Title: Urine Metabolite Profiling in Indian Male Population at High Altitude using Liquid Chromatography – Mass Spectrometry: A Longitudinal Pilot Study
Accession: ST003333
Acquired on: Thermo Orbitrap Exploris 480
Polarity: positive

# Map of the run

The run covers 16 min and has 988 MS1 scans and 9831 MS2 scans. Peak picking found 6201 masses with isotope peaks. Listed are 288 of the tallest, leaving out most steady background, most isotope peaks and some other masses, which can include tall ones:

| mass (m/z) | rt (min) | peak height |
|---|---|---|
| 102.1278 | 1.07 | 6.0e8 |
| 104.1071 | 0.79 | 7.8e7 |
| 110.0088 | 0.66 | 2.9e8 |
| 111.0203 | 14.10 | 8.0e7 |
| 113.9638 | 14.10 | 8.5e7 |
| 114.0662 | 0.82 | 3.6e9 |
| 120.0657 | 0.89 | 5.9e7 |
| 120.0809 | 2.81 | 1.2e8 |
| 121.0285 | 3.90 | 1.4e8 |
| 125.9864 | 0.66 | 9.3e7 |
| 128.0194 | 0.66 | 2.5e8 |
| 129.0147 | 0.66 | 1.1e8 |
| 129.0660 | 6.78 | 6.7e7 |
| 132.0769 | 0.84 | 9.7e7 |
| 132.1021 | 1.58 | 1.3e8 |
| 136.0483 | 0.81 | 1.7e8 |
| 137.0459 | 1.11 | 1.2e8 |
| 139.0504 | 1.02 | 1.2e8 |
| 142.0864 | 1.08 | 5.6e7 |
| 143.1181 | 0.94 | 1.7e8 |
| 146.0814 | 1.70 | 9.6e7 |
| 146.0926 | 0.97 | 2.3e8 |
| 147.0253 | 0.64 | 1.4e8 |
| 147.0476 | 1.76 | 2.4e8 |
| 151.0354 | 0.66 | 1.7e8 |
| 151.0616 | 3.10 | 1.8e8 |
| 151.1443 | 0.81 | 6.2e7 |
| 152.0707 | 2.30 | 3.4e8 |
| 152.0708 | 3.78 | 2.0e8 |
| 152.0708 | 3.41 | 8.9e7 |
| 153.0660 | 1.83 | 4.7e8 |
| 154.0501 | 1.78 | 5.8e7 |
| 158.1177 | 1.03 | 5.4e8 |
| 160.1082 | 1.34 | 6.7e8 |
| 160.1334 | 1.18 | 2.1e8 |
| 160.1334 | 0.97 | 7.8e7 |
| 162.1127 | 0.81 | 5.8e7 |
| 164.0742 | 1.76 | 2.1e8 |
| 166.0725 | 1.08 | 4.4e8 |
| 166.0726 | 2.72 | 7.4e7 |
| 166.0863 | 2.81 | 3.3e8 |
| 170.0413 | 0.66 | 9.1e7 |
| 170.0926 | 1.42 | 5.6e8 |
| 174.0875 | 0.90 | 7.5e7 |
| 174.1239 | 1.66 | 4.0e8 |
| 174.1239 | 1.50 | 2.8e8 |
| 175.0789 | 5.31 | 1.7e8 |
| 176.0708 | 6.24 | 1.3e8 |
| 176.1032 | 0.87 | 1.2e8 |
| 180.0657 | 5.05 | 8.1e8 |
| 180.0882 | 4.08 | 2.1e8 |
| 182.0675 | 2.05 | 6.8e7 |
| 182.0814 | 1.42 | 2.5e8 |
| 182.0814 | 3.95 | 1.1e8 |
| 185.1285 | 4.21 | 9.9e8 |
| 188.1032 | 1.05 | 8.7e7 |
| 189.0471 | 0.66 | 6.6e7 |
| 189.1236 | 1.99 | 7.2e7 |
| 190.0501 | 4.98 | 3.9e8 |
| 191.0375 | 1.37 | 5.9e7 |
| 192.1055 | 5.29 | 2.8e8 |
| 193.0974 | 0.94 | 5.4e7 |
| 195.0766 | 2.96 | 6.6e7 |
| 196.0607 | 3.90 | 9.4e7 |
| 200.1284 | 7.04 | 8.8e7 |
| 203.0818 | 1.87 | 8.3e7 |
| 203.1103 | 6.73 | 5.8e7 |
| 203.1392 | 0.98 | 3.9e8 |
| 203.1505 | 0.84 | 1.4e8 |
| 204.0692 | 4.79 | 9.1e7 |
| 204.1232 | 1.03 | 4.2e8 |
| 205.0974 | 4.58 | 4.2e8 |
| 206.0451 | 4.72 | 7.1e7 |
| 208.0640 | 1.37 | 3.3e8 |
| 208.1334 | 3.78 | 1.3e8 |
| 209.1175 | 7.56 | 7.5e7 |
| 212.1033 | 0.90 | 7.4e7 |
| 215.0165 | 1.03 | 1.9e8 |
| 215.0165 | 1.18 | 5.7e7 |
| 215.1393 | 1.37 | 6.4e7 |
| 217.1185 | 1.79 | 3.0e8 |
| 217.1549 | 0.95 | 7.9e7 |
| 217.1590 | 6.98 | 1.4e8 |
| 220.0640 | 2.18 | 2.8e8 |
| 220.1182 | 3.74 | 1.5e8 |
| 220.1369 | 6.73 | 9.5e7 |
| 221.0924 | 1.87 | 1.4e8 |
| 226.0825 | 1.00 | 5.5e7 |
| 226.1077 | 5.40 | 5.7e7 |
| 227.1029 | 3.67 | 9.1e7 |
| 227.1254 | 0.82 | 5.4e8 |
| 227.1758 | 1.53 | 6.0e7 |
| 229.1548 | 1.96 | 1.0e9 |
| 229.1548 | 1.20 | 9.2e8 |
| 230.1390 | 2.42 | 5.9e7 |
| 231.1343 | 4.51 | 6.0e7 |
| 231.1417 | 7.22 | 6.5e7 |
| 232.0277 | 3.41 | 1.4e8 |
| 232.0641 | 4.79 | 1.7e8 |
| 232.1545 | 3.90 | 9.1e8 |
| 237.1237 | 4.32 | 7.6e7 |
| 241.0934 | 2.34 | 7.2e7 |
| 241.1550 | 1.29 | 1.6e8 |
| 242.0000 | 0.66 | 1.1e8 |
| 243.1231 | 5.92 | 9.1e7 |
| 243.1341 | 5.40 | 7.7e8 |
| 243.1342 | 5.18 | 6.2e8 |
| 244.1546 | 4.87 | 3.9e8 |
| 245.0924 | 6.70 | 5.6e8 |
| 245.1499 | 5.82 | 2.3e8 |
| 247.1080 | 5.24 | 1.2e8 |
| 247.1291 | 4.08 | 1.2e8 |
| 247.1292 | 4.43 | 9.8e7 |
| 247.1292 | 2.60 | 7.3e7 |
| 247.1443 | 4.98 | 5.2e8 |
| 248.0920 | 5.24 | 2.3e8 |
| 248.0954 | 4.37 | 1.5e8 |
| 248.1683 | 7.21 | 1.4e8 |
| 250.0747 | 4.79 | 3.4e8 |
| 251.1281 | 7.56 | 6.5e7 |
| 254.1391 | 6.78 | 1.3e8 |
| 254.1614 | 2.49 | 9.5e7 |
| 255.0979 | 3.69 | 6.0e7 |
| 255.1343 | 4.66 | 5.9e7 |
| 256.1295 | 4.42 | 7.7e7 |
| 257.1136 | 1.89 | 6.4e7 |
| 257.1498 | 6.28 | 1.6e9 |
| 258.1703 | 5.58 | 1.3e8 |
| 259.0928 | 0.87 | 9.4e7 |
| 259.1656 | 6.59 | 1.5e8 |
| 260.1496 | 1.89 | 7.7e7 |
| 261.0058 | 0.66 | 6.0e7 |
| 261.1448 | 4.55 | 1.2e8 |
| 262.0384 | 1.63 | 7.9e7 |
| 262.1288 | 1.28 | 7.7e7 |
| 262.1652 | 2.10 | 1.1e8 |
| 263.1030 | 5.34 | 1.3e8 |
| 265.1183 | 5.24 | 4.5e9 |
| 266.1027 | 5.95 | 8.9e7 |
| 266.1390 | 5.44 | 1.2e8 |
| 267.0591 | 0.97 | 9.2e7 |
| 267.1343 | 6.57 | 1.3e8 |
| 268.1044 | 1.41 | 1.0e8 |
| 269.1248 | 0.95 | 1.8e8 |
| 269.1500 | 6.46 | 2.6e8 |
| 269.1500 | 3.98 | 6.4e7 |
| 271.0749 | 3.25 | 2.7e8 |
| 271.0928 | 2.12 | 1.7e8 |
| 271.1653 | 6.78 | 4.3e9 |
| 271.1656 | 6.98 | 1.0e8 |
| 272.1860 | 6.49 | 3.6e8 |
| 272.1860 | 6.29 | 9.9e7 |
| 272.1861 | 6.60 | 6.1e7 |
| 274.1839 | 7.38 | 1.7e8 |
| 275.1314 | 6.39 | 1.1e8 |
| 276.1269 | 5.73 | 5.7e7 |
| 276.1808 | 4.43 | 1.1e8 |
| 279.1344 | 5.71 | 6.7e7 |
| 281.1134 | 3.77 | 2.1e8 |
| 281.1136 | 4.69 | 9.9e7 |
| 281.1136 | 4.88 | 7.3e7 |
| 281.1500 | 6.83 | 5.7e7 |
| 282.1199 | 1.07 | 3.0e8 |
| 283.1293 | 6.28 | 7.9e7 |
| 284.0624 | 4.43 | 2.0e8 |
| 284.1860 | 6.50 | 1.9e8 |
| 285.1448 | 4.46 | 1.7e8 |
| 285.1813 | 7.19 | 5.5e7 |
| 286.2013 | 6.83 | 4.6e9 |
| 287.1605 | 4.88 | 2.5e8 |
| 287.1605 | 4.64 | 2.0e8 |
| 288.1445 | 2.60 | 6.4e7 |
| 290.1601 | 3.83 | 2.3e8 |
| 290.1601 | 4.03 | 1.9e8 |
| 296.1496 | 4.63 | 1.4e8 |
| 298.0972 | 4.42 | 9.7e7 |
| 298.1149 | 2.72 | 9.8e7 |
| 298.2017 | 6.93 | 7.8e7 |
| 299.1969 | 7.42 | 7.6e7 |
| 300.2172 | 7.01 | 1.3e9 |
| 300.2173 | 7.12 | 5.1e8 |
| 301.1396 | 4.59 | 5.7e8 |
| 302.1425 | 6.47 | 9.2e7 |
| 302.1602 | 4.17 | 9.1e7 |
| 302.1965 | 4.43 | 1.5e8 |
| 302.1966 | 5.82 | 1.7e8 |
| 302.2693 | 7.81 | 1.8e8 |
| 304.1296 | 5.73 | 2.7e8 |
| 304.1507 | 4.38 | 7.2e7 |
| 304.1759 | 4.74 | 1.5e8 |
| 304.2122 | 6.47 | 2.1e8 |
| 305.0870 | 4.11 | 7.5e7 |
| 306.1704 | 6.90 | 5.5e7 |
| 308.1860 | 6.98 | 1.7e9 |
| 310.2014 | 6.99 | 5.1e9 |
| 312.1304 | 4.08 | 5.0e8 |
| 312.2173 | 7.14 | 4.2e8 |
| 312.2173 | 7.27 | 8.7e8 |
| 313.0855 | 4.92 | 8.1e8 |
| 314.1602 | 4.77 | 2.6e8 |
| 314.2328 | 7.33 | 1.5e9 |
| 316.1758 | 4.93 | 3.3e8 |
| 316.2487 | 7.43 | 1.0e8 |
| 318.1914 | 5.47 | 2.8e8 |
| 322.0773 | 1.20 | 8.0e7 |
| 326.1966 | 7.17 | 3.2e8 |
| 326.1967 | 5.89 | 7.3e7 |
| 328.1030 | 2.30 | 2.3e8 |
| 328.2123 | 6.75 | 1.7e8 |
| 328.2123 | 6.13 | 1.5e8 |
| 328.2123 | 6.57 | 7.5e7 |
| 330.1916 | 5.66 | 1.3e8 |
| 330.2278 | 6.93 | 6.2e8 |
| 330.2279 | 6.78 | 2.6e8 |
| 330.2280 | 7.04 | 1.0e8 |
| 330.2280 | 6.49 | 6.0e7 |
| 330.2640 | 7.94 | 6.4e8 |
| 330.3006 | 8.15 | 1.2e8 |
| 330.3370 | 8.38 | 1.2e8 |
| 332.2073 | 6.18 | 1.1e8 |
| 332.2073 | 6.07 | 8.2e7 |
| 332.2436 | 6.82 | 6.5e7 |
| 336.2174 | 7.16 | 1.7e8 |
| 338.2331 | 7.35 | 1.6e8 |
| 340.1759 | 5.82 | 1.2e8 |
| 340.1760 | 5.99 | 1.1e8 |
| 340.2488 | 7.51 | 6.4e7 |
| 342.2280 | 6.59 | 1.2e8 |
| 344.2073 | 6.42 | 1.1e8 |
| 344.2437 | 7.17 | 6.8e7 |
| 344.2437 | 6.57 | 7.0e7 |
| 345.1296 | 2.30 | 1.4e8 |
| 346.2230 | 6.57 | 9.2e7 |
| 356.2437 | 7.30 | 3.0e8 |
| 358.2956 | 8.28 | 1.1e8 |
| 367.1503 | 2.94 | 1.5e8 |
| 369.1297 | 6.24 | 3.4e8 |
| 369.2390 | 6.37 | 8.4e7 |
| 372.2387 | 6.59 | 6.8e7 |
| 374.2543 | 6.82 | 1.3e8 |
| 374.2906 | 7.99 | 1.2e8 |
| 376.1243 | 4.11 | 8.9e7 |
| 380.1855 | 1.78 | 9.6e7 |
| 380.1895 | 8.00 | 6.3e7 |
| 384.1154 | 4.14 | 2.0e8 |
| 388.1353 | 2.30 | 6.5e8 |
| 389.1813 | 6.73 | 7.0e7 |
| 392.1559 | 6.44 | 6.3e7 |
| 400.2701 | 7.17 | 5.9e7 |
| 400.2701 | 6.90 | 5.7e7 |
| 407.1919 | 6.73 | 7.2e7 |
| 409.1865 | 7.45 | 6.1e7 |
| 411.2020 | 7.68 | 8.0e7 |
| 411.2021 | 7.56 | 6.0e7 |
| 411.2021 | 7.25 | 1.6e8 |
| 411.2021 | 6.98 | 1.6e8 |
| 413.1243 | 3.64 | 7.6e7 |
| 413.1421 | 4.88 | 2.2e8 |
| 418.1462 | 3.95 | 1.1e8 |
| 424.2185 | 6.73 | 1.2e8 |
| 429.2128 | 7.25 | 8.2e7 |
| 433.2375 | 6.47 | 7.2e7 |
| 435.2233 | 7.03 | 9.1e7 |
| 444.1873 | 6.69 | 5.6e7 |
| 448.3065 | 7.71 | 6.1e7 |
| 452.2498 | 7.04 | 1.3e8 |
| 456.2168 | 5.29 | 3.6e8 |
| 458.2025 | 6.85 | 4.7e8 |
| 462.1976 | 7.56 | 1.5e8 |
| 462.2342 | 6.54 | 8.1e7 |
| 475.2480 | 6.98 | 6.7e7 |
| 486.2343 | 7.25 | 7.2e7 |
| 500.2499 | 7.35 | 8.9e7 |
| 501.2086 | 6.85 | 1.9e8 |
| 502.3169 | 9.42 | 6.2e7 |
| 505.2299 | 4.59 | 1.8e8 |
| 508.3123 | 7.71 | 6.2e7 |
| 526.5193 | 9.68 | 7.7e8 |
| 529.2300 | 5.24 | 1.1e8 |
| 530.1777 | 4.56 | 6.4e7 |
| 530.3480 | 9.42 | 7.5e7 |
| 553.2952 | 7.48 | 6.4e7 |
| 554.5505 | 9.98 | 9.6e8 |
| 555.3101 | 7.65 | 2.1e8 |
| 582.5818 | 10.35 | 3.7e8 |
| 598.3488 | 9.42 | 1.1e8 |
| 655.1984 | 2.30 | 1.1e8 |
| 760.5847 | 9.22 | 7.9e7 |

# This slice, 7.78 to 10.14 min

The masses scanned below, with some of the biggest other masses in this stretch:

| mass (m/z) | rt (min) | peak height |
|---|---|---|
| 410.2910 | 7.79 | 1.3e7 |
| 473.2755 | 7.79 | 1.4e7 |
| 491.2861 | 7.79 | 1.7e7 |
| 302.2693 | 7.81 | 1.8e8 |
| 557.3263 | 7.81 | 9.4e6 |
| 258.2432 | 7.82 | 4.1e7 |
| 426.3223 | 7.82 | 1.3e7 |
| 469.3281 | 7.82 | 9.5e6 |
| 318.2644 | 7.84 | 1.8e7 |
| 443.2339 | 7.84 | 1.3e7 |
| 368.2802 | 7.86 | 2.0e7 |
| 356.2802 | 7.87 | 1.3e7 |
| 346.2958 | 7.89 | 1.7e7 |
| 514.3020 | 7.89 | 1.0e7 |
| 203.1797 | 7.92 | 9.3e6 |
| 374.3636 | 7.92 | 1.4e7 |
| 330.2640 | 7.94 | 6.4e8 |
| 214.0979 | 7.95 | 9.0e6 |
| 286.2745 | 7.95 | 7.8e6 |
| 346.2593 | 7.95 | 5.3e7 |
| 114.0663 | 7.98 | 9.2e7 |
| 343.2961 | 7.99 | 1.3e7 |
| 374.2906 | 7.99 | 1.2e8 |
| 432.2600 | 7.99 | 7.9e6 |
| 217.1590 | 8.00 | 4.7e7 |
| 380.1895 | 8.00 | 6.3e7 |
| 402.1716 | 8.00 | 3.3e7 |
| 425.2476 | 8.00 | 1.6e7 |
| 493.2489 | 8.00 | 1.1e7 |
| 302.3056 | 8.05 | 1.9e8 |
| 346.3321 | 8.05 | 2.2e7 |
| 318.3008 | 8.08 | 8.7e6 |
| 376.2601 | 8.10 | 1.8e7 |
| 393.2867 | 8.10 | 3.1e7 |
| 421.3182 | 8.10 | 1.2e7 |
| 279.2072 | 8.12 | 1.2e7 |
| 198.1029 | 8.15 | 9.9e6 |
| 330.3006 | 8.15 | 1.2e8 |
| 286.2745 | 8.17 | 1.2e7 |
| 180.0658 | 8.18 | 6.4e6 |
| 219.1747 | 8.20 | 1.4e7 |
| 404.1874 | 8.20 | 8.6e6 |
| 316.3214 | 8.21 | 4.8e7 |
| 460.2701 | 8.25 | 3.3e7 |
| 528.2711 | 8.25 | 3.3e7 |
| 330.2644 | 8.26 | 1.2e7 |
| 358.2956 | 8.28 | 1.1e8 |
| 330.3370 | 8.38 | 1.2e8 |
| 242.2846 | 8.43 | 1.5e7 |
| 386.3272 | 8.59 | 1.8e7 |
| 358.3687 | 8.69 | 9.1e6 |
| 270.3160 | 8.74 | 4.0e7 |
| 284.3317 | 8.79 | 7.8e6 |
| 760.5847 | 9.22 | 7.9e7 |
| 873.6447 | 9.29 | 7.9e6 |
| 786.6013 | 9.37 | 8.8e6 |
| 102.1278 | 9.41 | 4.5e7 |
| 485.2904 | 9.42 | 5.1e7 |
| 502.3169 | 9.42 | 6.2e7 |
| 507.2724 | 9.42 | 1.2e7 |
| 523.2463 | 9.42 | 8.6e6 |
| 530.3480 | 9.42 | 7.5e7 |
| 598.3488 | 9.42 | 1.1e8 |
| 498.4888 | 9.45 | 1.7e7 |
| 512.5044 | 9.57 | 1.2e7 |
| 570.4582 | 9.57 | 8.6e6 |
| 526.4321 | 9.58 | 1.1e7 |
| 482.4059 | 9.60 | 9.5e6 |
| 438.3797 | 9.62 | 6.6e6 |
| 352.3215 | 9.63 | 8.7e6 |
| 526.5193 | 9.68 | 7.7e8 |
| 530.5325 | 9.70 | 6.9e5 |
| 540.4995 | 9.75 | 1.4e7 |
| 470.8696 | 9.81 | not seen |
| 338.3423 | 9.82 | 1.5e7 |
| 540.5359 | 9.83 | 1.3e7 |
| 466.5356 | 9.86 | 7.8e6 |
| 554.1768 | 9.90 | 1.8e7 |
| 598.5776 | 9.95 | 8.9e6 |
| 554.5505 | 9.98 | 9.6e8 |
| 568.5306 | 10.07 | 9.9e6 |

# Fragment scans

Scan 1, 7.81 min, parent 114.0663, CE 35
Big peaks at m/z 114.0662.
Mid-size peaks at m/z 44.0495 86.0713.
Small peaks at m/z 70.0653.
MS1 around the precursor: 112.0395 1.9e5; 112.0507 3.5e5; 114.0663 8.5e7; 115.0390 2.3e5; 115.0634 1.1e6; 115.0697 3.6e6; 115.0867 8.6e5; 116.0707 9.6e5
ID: Likely formula C4H7N3O ([M+H]+, ion C4H8N3O+).
Ranked candidates for C4H7N3O [M+H]+:
  Creatinine, CN1CC(=O)NC1=N (36%)
  not listed (64%)
Assigned peaks:
  44.0495: C2H6N+ loss of C2H2N2O
  86.0713: C3H8N3+ loss of CO
  114.0662: C4H8N3O+ precursor

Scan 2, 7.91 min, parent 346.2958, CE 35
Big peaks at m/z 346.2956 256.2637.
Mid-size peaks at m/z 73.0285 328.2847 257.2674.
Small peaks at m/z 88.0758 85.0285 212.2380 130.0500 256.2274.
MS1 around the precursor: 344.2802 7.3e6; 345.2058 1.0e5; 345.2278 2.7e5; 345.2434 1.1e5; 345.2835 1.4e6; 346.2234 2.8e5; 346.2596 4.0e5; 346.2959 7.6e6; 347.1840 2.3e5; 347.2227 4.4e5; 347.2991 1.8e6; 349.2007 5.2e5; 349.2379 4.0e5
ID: Ion formula probably C19H40NO4+.
Assigned peaks:
  73.0285: C3H5O2+
  85.0285: C4H5O2+
  88.0758: C4H10NO+
  130.0500: C5H8NO3+
  212.2380: C14H30N+ loss of C5H10O4
  256.2274: C15H30NO2+ loss of C4H10O2
  256.2637: C16H34NO+ loss of C3H6O3
  328.2847: C19H38NO3+ loss of H2O
  346.2956: C19H40NO4+ precursor

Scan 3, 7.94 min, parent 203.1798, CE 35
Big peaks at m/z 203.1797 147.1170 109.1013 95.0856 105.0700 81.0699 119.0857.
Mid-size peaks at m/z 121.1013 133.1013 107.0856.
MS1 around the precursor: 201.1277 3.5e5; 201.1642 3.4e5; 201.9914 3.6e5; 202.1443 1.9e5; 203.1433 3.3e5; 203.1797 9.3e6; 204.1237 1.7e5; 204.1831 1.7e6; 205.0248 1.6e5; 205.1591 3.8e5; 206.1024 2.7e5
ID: The ion is C15H23+.
Assigned peaks:
  81.0699: C6H9+ loss of C9H14
  95.0856: C7H11+ loss of C8H12
  105.0700: C8H9+ loss of C7H14
  107.0856: C8H11+ loss of C7H12
  109.1013: C8H13+ loss of C7H10
  119.0857: C9H11+ loss of C6H12
  121.1013: C9H13+ loss of C6H10
  133.1013: C10H13+ loss of C5H10
  147.1170: C11H15+ loss of C4H8
  203.1797: C15H23+ precursor

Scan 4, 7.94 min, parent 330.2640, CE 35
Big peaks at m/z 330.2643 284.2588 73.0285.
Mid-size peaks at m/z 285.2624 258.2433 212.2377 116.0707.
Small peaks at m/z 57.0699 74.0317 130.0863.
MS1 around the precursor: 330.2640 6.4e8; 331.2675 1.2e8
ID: The ion is C18H36NO4+.
Assigned peaks:
  57.0699: C4H9+
  73.0285: C3H5O2+
  116.0707: C5H10NO2+
  212.2377: C14H30N+ loss of C4H6O4
  258.2433: C15H32NO2+ loss of C3H4O2
  284.2588: C17H34NO2+ loss of CH2O2
  330.2643: C18H36NO4+ precursor

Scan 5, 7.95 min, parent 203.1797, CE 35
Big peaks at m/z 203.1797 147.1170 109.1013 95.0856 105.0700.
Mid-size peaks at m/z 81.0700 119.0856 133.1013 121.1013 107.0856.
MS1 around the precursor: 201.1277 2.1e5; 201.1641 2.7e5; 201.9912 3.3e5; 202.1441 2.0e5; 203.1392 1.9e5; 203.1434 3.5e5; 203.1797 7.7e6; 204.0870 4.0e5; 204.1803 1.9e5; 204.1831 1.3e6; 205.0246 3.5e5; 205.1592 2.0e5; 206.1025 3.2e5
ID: The ion is C15H23+.
Assigned peaks:
  81.0700: C6H9+ loss of C9H14
  95.0856: C7H11+ loss of C8H12
  105.0700: C8H9+ loss of C7H14
  107.0856: C8H11+ loss of C7H12
  109.1013: C8H13+ loss of C7H10
  119.0856: C9H11+ loss of C6H12
  121.1013: C9H13+ loss of C6H10
  133.1013: C10H13+ loss of C5H10
  147.1170: C11H15+ loss of C4H8
  203.1797: C15H23+ precursor

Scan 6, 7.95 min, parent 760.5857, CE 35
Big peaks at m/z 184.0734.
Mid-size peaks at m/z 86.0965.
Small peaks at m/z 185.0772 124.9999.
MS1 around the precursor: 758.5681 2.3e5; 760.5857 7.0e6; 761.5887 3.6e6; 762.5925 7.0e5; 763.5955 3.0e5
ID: Likely formula C42H82NO8P ([M+H]+, ion C42H83NO8P+). Likely class: Glycerophospholipids.
Assigned peaks:
  86.0965: C5H12N+
  184.0734: C5H15NO4P+

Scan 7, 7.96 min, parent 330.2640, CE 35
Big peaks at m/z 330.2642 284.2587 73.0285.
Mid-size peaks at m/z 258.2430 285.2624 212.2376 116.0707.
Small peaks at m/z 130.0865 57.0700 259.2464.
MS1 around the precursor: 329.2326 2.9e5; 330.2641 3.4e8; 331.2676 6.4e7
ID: The ion is C18H36NO4+. Likely class: Carboxylic acids and derivatives.
Assigned peaks:
  57.0700: C4H9+
  73.0285: C3H5O2+
  116.0707: C5H10NO2+
  130.0865: C6H12NO2+
  212.2376: C14H30N+ loss of C4H6O4
  258.2430: C15H32NO2+ loss of C3H4O2
  284.2587: C17H34NO2+ loss of CH2O2
  330.2642: C18H36NO4+ precursor

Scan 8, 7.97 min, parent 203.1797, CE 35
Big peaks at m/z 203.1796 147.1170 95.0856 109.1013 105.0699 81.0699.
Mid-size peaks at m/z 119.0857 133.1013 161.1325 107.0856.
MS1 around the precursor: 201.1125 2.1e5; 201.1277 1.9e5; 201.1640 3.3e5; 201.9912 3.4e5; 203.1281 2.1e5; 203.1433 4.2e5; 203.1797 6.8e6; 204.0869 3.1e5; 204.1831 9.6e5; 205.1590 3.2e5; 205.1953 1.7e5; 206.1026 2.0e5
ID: The ion is C15H23+.
Assigned peaks:
  81.0699: C6H9+ loss of C9H14
  95.0856: C7H11+ loss of C8H12
  105.0699: C8H9+ loss of C7H14
  107.0856: C8H11+ loss of C7H12
  109.1013: C8H13+ loss of C7H10
  119.0857: C9H11+ loss of C6H12
  133.1013: C10H13+ loss of C5H10
  147.1170: C11H15+ loss of C4H8
  161.1325: C12H17+ loss of C3H6
  203.1796: C15H23+ precursor

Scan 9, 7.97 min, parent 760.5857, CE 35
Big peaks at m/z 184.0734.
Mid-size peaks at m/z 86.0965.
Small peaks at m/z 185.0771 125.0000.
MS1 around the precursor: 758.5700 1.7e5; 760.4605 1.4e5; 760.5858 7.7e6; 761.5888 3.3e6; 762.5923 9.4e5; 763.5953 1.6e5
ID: Likely formula C42H82NO8P ([M+H]+, ion C42H83NO8P+).
Assigned peaks:
  86.0965: C5H12N+
  184.0734: C5H15NO4P+

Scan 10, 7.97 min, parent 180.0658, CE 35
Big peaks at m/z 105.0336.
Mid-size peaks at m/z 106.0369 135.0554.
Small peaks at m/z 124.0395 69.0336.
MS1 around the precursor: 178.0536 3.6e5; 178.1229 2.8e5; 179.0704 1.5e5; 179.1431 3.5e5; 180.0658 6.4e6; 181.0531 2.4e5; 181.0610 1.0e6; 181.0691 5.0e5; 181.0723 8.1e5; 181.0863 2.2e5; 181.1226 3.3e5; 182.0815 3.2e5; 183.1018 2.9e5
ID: The ion is C9H10NO3+. Likely class: Benzene and substituted derivatives.
Assigned peaks:
  105.0336: C7H5O+ loss of C2H5NO2

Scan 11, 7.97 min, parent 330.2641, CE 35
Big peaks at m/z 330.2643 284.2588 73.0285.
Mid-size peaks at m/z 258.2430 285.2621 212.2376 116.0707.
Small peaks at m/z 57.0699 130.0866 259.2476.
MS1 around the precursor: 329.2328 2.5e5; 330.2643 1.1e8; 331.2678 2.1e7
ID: The ion is C18H36NO4+. Likely class: Carboxylic acids and derivatives.
Assigned peaks:
  57.0699: C4H9+
  73.0285: C3H5O2+
  116.0707: C5H10NO2+
  212.2376: C14H30N+ loss of C4H6O4
  258.2430: C15H32NO2+ loss of C3H4O2
  284.2588: C17H34NO2+ loss of CH2O2
  330.2643: C18H36NO4+ precursor

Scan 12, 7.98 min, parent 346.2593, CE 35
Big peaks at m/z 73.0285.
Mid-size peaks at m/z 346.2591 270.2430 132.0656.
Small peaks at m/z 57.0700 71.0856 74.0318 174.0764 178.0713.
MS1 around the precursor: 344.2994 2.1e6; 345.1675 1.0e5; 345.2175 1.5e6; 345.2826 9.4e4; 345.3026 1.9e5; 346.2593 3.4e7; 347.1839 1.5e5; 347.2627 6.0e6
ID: The ion is C18H36NO5+.
Assigned peaks:
  57.0700: C4H9+
  73.0285: C3H5O2+
  132.0656: C5H10NO3+
  270.2430: C16H32NO2+ loss of C2H4O3
  346.2591: C18H36NO5+ precursor

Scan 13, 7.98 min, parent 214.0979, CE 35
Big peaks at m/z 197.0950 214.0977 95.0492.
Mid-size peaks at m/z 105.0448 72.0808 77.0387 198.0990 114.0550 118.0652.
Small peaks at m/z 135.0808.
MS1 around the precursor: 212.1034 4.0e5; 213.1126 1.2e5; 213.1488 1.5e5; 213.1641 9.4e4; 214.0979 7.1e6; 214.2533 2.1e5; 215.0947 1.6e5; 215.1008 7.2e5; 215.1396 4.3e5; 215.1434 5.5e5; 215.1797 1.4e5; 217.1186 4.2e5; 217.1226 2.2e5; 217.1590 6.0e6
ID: Likely formula C12H11N3O ([M+H]+, ion C12H12N3O+).
Ranked candidates for C12H11N3O [M+H]+:
  ONc1ccc(N=Nc2ccccc2)cc1 (in silico) (16%)
  (4-aminophenyl)imino-oxido-phenylazanium, Nc1ccc(N=[N+]([O-])c2ccccc2)cc1 (9%)
  (4-aminophenyl)-oxido-phenyliminoazanium, Nc1ccc([N+]([O-])=Nc2ccccc2)cc1 (4%)
  not listed (71%)
Assigned peaks:
  77.0387: C6H5+ loss of C6H7N3O
  95.0492: C6H7O+ loss of C6H5N3
  105.0448: C6H5N2+ loss of C6H7NO
  118.0652: C8H8N+ loss of C4H4N2O
  197.0950: C12H11N3+•
  214.0977: C12H12N3O+ precursor

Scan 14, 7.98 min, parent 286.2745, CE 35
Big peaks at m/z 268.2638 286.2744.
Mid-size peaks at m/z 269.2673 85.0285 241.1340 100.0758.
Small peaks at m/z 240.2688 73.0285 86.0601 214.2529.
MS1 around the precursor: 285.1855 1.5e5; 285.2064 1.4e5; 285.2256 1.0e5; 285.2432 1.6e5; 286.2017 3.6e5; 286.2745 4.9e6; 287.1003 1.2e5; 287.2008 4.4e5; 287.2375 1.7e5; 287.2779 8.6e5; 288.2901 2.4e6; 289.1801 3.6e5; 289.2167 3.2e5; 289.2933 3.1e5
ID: Likely formula C17H35NO2 ([M+H]+, ion C17H36NO2+).
Assigned peaks:
  73.0285: C3H5O2+
  85.0285: C4H5O2+
  100.0758: C5H10NO+ loss of C12H26O
  240.2688: C16H34N+ loss of CH2O2
  268.2638: C17H34NO+ loss of H2O
  286.2744: C17H36NO2+ precursor

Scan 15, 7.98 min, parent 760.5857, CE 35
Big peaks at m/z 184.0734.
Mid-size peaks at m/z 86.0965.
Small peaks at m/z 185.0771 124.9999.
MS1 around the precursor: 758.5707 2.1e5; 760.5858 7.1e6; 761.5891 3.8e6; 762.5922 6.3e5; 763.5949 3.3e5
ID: Likely formula C42H82NO8P ([M+H]+, ion C42H83NO8P+). Likely class: Glycerophospholipids.
Assigned peaks:
  86.0965: C5H12N+
  184.0734: C5H15NO4P+

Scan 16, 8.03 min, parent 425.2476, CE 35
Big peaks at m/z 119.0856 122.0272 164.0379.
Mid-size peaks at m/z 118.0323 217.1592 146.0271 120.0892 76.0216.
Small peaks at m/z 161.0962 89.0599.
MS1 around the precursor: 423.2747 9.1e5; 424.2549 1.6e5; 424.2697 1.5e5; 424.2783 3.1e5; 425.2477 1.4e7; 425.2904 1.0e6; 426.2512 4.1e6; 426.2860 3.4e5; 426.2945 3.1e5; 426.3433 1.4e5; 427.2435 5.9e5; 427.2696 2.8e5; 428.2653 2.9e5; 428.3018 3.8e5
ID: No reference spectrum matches. Tentative formulas, best first: C22H37N2O4S+, score 0.73. Top candidate: [M+H]+ of C22H36N2O4S. Assuming C22H37N2O4S+: fragments: 217.1592 C15H21O+, 164.0379 C5H10NO3S+, 161.0962 C11H13O+, 146.0271 C5H8NO2S+, 122.0272 C3H8NO2S+, 119.0856 C9H11+, 118.0323 C4H8NOS+, 76.0216 C2H6NS+.

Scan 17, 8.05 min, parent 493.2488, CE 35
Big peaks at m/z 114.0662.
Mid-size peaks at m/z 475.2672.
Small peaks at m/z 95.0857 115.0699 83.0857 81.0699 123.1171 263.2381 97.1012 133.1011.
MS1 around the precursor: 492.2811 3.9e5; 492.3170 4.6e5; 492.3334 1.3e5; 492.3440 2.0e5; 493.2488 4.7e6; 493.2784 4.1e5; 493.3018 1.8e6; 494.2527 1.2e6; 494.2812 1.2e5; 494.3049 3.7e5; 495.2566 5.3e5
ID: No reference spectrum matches. Tentative formulas, best first: C24H37N4O5S+, score 0.12. Small ions: 114.0662 C4H8N3O+.

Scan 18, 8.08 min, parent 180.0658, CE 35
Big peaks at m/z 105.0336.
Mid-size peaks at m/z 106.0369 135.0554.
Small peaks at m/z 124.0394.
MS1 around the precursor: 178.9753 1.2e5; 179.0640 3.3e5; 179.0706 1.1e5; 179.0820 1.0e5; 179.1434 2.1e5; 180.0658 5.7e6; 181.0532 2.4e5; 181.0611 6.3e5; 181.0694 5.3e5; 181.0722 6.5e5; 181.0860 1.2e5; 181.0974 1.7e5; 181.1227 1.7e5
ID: The ion is C9H10NO3+. Likely class: Benzene and substituted derivatives.
Assigned peaks:
  105.0336: C7H5O+ loss of C2H5NO2

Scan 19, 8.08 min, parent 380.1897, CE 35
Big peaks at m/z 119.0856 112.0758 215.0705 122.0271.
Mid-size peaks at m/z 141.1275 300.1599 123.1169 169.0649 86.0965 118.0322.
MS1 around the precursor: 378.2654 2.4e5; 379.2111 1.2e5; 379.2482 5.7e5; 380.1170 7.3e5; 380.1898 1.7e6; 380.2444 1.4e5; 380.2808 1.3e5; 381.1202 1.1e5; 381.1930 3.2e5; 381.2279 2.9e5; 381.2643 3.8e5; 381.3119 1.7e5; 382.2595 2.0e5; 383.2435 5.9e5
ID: Likely formula C20H29NO4S ([M+H]+, ion C20H30NO4S+). Another ion of the same compound would help confirm this.
Assigned peaks:
  86.0965: C5H12N+
  112.0758: C6H10NO+
  118.0322: C4H8NOS+
  119.0856: C9H11+
  122.0271: C3H8NO2S+
  123.1169: C9H15+
  141.1275: C9H17O+
  169.0649: C12H9O+
  215.0705: C13H11O3+
  300.1599: C18H22NO3+

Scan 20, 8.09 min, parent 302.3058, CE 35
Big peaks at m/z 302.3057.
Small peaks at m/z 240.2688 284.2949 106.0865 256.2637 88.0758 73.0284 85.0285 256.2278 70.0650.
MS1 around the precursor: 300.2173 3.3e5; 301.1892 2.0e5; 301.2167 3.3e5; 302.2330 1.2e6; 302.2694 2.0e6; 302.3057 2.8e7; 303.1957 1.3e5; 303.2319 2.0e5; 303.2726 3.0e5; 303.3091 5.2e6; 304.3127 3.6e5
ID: The ion is C18H40NO2+. Likely class: Fatty Acyls.
Assigned peaks:
  70.0650: C4H8N+
  73.0284: C3H5O2+
  88.0758: C4H10NO+
  106.0865: C4H12NO2+ loss of C14H28
  240.2688: C16H34N+ loss of C2H6O2
  256.2637: C16H34NO+ loss of C2H6O
  284.2949: C18H38NO+ loss of H2O
  302.3057: C18H40NO2+ precursor

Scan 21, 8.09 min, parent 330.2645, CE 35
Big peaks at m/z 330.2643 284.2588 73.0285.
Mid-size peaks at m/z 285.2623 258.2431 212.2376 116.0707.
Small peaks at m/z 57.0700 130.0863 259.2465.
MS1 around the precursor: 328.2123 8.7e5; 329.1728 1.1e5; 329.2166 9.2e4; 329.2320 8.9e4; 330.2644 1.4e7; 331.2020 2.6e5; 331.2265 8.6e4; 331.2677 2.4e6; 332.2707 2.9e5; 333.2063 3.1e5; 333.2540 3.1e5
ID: The ion is C18H36NO4+. Likely class: Carboxylic acids and derivatives.
Assigned peaks:
  57.0700: C4H9+
  73.0285: C3H5O2+
  116.0707: C5H10NO2+
  212.2376: C14H30N+ loss of C4H6O4
  258.2431: C15H32NO2+ loss of C3H4O2
  284.2588: C17H34NO2+ loss of CH2O2
  330.2643: C18H36NO4+ precursor

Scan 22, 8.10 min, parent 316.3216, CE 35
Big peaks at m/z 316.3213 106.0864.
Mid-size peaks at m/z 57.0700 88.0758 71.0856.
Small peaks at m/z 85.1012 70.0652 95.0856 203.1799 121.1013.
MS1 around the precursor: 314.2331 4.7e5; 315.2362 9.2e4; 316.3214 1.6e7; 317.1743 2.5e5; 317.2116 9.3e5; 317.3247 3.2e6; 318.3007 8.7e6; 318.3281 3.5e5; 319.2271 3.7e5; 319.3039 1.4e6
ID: The ion is C19H42NO2+.
Assigned peaks:
  57.0700: C4H9+
  71.0856: C5H11+
  85.1012: C6H13+
  95.0856: C7H11+
  316.3213: C19H42NO2+ precursor

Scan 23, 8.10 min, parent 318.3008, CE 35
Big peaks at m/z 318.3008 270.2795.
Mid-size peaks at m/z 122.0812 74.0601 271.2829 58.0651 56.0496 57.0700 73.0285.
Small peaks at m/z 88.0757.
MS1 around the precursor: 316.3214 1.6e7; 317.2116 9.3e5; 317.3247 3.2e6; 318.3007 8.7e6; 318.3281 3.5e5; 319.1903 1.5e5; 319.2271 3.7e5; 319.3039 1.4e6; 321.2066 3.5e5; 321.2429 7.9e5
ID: Tentatively N,N-bis(2-hydroxyethyl)tetradecan-1-amine oxide, CCCCCCCCCCCCCC[N+]([O-])(CCO)CCO or a related isomer (C18H39NO3, [M+H]+). Likely class: Organonitrogen compounds.
Assigned peaks:
  56.0496: C3H6N+
  57.0700: C4H9+
  58.0651: C3H8N+
  73.0285: C3H5O2+
  74.0601: C3H8NO+
  88.0757: C4H10NO+
  122.0812: C4H12NO3+ loss of C14H28
  270.2795: C17H36NO+ loss of CH4O2
  318.3008: C18H40NO3+ precursor

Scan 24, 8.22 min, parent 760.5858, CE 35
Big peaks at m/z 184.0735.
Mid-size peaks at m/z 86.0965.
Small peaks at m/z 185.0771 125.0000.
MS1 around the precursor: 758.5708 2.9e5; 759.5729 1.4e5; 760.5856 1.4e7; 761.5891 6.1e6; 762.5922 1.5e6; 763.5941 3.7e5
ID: Likely formula C42H82NO8P ([M+H]+, ion C42H83NO8P+). Likely class: Glycerophospholipids.
Assigned peaks:
  86.0965: C5H12N+
  184.0735: C5H15NO4P+

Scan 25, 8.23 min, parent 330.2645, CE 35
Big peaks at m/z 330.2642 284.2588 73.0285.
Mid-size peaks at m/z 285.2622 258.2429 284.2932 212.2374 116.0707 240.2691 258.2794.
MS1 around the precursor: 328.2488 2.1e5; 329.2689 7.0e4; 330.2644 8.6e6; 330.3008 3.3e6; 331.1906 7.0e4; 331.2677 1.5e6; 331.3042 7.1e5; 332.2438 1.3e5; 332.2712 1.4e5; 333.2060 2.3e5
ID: The ion is C18H36NO4+. Likely class: Carboxylic acids and derivatives.
Assigned peaks:
  73.0285: C3H5O2+
  116.0707: C5H10NO2+
  212.2374: C14H30N+ loss of C4H6O4
  240.2691: C16H34N+ loss of C2H2O4
  258.2429: C15H32NO2+ loss of C3H4O2
  258.2794: C16H36NO+ loss of C2O3
  284.2588: C17H34NO2+ loss of CH2O2
  330.2642: C18H36NO4+ precursor

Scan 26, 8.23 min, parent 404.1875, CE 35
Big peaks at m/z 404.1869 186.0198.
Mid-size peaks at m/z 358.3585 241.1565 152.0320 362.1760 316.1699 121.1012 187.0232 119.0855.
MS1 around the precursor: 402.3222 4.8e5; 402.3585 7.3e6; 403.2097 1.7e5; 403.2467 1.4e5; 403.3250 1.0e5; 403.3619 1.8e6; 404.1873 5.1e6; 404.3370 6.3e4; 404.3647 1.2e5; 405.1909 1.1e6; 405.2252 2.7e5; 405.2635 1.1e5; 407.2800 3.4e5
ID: Likely formula C20H31NO4S ([M+Na]+, ion C20H31NNaO4S+).
Assigned peaks:
  119.0855: C9H11+
  121.1012: C9H13+
  152.0320: C5H7NNaO3+
  186.0198: C5H9NNaO3S+
  241.1565: C15H22NaO+ loss of C5H9NO3S
  316.1699: C17H27NNaOS+ loss of C3H4O3
  362.1760: C18H29NNaO3S+ loss of C2H2O
  404.1869: C20H31NNaO4S+ precursor

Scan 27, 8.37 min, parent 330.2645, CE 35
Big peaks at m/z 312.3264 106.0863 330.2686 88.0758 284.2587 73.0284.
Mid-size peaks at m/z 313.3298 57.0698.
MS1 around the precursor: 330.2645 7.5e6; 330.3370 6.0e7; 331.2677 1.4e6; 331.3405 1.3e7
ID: Likely formula C18H35NO4 ([M+H]+, ion C18H36NO4+). The spectrum may be mixed.
Assigned peaks:
  57.0698: C4H9+
  73.0284: C3H5O2+
  88.0758: C4H10NO+
  106.0863: C4H12NO2+
  284.2587: C17H34NO2+ loss of CH2O2

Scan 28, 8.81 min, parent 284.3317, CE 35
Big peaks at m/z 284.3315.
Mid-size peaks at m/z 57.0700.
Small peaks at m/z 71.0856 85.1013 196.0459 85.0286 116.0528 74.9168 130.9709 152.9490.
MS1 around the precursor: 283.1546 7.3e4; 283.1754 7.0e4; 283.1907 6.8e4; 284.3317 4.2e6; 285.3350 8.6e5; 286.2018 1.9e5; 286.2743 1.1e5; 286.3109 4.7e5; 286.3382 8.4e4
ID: The ion is C19H42N+. Likely class: Organonitrogen compounds. This scan alone may not settle the call.
Assigned peaks:
  57.0700: C4H9+
  71.0856: C5H11+
  85.1013: C6H13+ loss of C13H29N
  284.3315: C19H42N+ precursor

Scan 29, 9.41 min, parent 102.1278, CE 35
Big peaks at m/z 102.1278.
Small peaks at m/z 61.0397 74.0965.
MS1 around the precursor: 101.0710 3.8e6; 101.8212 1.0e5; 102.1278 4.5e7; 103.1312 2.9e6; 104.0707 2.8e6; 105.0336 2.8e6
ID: The ion is C6H16N+.

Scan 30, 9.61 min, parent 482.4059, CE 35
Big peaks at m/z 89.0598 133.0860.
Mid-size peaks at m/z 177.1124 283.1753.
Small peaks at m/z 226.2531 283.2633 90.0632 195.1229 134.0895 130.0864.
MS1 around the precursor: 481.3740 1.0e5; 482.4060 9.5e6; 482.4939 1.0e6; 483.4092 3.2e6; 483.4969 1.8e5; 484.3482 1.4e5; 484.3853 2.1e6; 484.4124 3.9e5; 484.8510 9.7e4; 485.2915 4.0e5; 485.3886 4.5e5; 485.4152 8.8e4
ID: Likely formula C25H52O7 ([M+NH4]+, ion C25H56NO7+). Likely class: Organooxygen compounds.
Ranked candidates for C25H52O7 [M+NH4]+:
  CCCCCCCCCCCCCOCCOCCOCCOCCOCCOCCO (27%)
  CCCCCCCCCCCC(C)OCCOCCOCCOCCOCCOCCO (in silico) (8%)
  not listed (65%)
Assigned peaks:
  226.2531: C15H32N+
  283.1753: C12H27O7+ loss of C13H29N

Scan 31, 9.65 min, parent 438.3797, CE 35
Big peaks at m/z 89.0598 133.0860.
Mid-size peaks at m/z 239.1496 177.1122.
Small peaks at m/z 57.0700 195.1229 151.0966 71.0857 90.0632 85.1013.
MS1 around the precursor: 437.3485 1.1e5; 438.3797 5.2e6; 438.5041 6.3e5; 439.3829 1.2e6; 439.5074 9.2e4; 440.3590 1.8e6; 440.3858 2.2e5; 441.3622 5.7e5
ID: Likely formula C23H48O6 ([M+NH4]+, ion C23H52NO6+).
Ranked candidates for C23H48O6 [M+NH4]+:
  2-[2-[2-[2-(2-tridecoxyethoxy)ethoxy]ethoxy]ethoxy]ethanol, CCCCCCCCCCCCCOCCOCCOCCOCCOCCO (13%)
  CCCCCCCCCCCC(C)OCCOCCOCCOCCOCCO (in silico) (8%)
  CCCCCCCC(CCCCC)OCCOCCOCCOCCOCCO (3%)
  not listed (76%)
Assigned peaks:
  57.0700: C4H9+
  151.0966: C6H15O4+
  195.1229: C8H19O5+
  239.1496: C10H23O6+ loss of C13H29N

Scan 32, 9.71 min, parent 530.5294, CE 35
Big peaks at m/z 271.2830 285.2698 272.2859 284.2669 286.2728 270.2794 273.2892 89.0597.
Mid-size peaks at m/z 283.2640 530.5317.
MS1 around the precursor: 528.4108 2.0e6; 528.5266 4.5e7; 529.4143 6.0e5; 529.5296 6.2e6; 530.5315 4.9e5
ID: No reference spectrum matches. No confident formula. Small ions: 89.0597 C4H9O2+. Possible markers: 89.0597 (polyethylene glycol unit).

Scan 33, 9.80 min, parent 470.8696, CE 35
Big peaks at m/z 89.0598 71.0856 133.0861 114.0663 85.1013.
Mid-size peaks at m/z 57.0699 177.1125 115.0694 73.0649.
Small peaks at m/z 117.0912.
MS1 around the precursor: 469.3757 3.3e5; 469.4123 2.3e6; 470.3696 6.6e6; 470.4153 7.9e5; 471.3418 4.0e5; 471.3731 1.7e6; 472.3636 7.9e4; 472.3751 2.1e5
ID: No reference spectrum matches. No confident formula. Small ions: 133.0861 C6H13O3+, 114.0663 C4H8N3O+, 89.0598 C4H9O2+, 85.1013 C6H13+, 73.0649 C4H9O+, 71.0856 C5H11+, 57.0699 C4H9+. Possible markers: 133.0861 (polyethylene glycol unit), 89.0598 (polyethylene glycol unit).

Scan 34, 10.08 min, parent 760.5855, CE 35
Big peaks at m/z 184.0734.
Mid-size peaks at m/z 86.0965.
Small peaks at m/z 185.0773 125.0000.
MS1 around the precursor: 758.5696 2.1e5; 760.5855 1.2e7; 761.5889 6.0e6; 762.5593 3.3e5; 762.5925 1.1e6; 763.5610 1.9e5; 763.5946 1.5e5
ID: Likely formula C42H82NO8P ([M+H]+, ion C42H83NO8P+).
Assigned peaks:
  86.0965: C5H12N+
  184.0734: C5H15NO4P+

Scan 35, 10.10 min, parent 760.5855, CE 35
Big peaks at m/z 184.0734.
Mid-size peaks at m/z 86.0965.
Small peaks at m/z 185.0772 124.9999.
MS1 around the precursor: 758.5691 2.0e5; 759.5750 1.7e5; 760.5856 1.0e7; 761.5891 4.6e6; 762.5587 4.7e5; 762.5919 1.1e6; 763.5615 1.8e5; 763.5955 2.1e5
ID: Lipid: PC 34:1 (C42H82NO8P, [M+H]+).
Assigned peaks:
  86.0965: C5H12N+
  184.0734: C5H15NO4P+

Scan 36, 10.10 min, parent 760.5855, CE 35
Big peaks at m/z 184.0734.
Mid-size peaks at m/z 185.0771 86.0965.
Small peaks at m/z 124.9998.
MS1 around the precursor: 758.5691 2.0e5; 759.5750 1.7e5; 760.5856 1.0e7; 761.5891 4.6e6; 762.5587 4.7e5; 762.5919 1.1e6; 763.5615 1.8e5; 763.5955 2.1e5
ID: Lipid: PC 34:1 (C42H82NO8P, [M+H]+).
Assigned peaks:
  86.0965: C5H12N+
  184.0734: C5H15NO4P+

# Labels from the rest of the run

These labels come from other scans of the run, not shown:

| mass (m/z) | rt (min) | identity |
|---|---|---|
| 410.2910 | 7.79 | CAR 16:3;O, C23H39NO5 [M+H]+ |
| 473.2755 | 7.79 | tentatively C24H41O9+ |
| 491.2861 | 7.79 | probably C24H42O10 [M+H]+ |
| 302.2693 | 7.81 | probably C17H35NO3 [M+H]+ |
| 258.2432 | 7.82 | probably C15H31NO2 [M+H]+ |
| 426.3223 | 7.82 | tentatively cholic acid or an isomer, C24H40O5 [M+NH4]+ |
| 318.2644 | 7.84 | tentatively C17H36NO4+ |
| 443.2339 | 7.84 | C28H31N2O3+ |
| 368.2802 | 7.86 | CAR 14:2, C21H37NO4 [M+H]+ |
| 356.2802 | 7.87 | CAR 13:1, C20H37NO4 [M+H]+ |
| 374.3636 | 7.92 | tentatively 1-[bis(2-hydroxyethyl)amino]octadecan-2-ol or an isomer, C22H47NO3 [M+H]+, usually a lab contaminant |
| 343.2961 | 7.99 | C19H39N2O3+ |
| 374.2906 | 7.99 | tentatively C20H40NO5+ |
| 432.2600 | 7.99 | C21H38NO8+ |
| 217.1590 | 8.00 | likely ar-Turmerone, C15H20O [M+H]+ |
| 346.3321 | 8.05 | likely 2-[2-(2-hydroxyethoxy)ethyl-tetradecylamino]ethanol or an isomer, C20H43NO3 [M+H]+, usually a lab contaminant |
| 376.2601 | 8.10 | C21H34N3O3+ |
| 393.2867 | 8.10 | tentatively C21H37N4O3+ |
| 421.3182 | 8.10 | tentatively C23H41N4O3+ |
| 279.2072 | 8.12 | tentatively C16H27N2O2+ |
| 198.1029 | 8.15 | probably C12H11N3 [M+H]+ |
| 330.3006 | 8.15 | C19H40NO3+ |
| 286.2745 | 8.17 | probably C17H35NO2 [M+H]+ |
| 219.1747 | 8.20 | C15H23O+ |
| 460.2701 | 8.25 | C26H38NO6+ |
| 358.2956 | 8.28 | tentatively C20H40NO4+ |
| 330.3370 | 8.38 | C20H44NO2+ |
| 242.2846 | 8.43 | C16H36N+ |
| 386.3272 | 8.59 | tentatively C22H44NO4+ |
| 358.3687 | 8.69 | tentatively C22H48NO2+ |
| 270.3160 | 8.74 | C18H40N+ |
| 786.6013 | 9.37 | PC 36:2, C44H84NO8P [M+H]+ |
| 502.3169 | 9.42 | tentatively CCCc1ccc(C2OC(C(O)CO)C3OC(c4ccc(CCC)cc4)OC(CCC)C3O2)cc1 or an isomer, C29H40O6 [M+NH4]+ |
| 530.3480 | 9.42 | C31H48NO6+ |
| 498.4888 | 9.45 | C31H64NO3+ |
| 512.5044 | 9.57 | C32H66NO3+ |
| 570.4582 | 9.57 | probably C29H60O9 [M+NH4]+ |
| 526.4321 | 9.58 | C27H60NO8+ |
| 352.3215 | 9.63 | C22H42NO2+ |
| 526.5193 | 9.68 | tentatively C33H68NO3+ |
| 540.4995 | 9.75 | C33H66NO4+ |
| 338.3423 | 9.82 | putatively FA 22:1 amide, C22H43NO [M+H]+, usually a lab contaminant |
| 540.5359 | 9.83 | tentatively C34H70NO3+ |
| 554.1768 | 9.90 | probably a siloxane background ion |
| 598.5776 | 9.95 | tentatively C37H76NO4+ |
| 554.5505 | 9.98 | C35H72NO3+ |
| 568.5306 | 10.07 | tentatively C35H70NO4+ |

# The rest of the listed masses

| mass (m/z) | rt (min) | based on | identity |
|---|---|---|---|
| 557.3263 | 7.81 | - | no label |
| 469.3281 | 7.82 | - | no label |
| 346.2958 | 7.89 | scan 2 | tentatively C19H40NO4+ |
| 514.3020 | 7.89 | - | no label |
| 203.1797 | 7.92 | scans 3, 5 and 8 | C15H23+ |
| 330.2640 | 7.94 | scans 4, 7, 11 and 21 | C18H36NO4+ |
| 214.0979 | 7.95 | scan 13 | probably C12H11N3O [M+H]+ |
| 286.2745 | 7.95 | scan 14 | probably C17H35NO2 [M+H]+ |
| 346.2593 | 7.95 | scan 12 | C18H36NO5+ |
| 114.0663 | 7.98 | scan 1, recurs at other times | probably C4H7N3O [M+H]+ (perhaps background, or a peak's tail) |
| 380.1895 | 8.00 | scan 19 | probably C20H29NO4S [M+H]+ |
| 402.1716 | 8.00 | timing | probably [M+Na]+ of the molecule that gives 380.1895 (C20H29NO4S) |
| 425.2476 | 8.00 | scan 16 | no label |
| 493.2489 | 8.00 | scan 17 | no label |
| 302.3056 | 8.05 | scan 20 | C18H40NO2+ |
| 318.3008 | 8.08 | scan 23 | tentatively N,N-bis(2-hydroxyethyl)tetradecan-1-amine oxide or an isomer, C18H39NO3 [M+H]+, usually a lab contaminant |
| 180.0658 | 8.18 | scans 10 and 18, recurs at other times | C9H10NO3+ (perhaps background, or a peak's tail) |
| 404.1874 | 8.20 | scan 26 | probably C20H31NO4S [M+Na]+ |
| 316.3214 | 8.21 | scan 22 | C19H42NO2+ |
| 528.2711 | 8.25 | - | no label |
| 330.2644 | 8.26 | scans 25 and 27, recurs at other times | probably C18H35NO4 [M+H]+ (the spectrum may be mixed) (perhaps background, or a peak's tail) |
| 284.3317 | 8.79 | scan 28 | probably C19H42N+ |
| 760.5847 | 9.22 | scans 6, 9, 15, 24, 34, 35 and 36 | PC 34:1, C42H82NO8P [M+H]+ |
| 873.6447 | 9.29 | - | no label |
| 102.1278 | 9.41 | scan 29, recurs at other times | probably C6H16N+ (perhaps background, or a peak's tail) |
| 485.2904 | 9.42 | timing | probably [M+H]+ of the molecule that gives 502.3169 (C29H40O6) |
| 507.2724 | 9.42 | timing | probably [M+Na]+ of the molecule that gives 502.3169 (C29H40O6) |
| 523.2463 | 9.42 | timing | probably [M+K]+ of the molecule that gives 502.3169 (C29H40O6) |
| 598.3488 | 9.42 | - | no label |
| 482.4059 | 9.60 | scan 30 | probably C25H52O7 [M+NH4]+ |
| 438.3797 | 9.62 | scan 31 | probably C23H48O6 [M+NH4]+ |
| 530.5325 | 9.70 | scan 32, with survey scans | probably an isotope peak of 526.5193 |
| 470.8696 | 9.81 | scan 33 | no label |
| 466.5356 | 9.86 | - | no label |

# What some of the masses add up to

- At 8.00 min, 2 masses probably come from one molecule, C20H29NO4S: 380.1895 [M+H]+ and 402.1716 [M+Na]+.
- At 9.42 min, 4 masses probably come from one molecule, tentatively CCCc1ccc(C2OC(C(O)CO)C3OC(c4ccc(CCC)cc4)OC(CCC)C3O2)cc1 or an isomer (C29H40O6): 502.3169 [M+NH4]+, 485.2904 [M+H]+, 507.2724 [M+Na]+ and 523.2463 [M+K]+.